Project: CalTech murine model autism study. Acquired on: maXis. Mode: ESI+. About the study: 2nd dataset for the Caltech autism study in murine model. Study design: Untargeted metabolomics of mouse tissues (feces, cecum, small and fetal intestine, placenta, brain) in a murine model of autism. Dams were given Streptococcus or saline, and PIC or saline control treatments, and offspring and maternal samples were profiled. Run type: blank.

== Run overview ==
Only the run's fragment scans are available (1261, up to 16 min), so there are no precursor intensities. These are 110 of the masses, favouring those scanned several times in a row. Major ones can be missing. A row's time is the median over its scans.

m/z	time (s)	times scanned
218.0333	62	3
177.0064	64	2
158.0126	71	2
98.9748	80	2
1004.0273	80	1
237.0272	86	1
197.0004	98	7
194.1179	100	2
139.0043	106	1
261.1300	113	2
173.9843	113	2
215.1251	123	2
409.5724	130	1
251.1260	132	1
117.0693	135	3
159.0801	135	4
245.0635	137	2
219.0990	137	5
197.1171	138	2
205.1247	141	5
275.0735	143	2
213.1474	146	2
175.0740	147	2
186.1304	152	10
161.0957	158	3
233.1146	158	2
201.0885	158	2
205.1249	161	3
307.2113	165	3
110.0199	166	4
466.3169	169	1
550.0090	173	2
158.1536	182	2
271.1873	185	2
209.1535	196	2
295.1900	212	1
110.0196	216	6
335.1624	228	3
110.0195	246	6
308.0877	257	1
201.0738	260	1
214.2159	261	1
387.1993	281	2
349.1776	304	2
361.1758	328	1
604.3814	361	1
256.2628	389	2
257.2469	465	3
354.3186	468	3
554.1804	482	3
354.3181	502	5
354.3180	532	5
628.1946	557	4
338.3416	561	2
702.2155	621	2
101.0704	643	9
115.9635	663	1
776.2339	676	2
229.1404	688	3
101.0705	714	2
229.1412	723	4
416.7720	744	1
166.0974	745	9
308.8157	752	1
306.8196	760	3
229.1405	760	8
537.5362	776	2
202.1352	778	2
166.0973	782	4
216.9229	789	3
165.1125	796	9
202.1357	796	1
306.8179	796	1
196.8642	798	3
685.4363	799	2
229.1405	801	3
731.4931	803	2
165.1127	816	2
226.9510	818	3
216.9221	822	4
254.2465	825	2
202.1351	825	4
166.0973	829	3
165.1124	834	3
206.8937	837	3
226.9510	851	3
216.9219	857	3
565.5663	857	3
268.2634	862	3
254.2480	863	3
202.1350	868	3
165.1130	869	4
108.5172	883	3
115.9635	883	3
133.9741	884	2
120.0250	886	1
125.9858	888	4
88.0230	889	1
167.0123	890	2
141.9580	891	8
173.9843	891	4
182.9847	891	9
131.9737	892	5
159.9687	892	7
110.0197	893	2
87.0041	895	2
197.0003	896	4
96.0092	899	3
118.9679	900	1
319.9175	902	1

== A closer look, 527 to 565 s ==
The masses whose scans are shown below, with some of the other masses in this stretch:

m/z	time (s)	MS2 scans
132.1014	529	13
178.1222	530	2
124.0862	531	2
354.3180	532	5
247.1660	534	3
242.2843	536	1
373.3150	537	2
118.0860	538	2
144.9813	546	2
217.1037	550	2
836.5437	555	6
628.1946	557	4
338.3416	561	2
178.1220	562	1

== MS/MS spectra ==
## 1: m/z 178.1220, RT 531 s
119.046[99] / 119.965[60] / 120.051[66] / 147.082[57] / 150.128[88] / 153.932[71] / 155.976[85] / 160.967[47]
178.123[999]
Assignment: Ion formula probably C11H16NO+. This scan alone may not settle the call.

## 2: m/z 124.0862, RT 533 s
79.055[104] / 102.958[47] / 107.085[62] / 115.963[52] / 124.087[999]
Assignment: C6H10N3+; most likely C6H9N3 as [M+H]+. No structure assigned.

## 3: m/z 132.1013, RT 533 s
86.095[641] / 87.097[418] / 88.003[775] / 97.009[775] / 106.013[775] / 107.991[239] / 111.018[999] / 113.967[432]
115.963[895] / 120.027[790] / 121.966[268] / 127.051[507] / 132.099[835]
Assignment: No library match. No formula scored well. Mass differences fit CH2O2 to 86.095.

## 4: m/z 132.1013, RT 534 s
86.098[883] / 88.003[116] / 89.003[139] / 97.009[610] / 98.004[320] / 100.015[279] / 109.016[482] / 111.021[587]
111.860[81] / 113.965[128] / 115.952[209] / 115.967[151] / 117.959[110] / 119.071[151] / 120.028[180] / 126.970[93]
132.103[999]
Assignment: Composition C6H14NO2+; not identified further. Much of the strong signal is not assigned to this ion.

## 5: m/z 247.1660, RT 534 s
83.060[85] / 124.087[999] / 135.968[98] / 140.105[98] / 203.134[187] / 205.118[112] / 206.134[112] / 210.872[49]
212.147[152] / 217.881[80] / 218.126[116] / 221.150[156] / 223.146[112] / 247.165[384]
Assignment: Ion formula probably C12H19N6+. This scan alone may not settle the call. (p = 0.81)

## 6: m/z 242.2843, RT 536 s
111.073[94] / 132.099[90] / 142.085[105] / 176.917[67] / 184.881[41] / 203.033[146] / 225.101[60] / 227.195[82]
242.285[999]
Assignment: Ion formula probably C16H36N+.

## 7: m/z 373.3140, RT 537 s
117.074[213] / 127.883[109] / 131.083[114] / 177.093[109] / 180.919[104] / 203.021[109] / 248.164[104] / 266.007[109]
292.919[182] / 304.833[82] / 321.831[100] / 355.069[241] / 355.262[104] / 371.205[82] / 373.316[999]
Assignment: Ion formula probably C21H42NO4+. What was isolated is the M+1 isotope of that ion.

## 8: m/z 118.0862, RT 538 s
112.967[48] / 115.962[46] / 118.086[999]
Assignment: Composition C5H12NO2+; not identified further. This scan alone may not settle the call.

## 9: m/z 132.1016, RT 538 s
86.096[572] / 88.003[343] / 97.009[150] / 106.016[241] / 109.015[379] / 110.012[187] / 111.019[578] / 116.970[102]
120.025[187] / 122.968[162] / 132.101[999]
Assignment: C6H14NO2+; most likely C6H13NO2 as [M+H]+. No structure assigned. Much of the strong signal is not assigned to this ion.

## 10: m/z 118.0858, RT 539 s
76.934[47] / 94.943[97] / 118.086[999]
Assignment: Ion formula probably C5H12NO2+. This scan alone may not settle the call.

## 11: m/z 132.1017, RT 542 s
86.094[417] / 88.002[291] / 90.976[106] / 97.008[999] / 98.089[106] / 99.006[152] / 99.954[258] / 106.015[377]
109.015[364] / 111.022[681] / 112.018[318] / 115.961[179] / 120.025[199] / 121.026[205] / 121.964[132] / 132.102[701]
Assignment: Composition C6H14NO2+; not identified further. Much of the strong signal is not assigned to this ion.

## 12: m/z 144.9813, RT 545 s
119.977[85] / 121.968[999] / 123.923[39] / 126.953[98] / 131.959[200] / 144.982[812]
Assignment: Reads as inorganic or metal-containing ion. This scan alone may not settle the call. (p = 0.77)

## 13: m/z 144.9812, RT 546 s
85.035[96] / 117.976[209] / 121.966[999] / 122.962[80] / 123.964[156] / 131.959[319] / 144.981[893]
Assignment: Reads as inorganic or metal-containing ion. (p = 0.80)

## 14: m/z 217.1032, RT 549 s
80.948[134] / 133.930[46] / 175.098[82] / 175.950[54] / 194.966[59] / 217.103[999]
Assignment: Reads as inorganic or metal-containing ion. This scan alone may not settle the call. (p = 0.65)

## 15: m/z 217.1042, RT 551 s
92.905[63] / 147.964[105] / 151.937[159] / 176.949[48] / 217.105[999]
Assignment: Reads as inorganic or metal-containing ion. This scan alone may not settle the call. (p = 0.78)

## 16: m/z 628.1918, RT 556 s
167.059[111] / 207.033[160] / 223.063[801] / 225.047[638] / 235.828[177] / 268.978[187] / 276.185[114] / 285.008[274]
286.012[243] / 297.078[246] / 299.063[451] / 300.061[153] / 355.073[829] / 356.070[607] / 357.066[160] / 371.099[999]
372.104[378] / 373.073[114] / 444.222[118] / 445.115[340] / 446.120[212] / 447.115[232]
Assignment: Reads as siloxane background ion. (p = 0.95)

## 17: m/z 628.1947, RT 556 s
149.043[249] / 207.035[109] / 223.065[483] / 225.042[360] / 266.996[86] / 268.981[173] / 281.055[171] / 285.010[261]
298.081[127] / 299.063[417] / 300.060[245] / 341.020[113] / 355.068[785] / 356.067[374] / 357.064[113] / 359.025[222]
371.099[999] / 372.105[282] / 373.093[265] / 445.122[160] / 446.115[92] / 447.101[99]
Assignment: Reads as siloxane background ion. (p = 0.95)

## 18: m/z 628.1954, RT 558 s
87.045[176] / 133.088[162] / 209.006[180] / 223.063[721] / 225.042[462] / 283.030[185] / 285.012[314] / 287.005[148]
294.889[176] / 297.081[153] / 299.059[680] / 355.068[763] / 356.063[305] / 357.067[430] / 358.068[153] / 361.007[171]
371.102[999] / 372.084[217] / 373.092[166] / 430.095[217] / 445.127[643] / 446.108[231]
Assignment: Reads as siloxane background ion. This scan alone may not settle the call. (p = 0.93)

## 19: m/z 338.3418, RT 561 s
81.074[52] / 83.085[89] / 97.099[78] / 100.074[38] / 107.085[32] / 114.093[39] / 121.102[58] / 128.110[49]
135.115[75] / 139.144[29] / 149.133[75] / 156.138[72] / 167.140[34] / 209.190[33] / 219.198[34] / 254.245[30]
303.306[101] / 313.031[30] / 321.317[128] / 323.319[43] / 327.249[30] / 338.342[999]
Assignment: Composition C22H44NO+; not identified further.

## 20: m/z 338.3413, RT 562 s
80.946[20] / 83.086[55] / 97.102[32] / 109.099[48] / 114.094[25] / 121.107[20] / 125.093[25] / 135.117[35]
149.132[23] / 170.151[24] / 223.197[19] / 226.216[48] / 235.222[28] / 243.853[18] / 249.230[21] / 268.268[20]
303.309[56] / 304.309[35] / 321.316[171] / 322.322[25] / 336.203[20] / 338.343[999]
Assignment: Likely the lipid FA 22:1 amide (C22H43NO, [M+H]+).

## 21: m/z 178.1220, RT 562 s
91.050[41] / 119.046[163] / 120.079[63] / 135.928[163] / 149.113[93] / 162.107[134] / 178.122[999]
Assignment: Composition C11H16NO+; not identified further. This scan alone may not settle the call.

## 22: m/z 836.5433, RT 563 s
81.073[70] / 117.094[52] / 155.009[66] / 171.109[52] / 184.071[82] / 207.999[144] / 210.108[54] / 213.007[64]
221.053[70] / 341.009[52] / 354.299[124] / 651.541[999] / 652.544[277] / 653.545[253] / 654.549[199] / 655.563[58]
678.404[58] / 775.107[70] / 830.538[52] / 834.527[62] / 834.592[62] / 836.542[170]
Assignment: Ion formula probably C46H79NO10P+.

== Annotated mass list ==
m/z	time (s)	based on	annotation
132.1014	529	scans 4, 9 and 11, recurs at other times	probably C6H13NO2 [M+H]+ (the spectrum may be mixed) (perhaps background, or a peak's tail)
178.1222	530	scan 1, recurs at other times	tentatively C11H16NO+ (perhaps background, or a peak's tail)
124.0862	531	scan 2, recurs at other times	probably C6H9N3 [M+H]+ (perhaps background, or a peak's tail)
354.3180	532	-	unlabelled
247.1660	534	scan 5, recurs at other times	tentatively C12H19N6+ (perhaps background, or a peak's tail)
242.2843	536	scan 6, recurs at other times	tentatively C16H36N+ (perhaps background, or a peak's tail)
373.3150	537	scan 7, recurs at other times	perhaps an isotope peak of C21H42NO4+ (perhaps background, or a peak's tail)
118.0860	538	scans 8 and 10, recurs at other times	probably C5H12NO2+ (perhaps background, or a peak's tail)
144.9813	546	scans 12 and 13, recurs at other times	probably an inorganic or metal-containing ion (perhaps background, or a peak's tail)
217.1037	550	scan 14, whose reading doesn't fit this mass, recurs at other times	unlabelled (perhaps background, or a peak's tail)
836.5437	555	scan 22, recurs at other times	tentatively C46H79NO10P+ (perhaps background, or a peak's tail)
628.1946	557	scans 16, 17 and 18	probably a siloxane background ion
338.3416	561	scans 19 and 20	likely FA 22:1 amide, C22H43NO [M+H]+, usually a lab contaminant
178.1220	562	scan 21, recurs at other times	probably C11H16NO+ (perhaps background, or a peak's tail)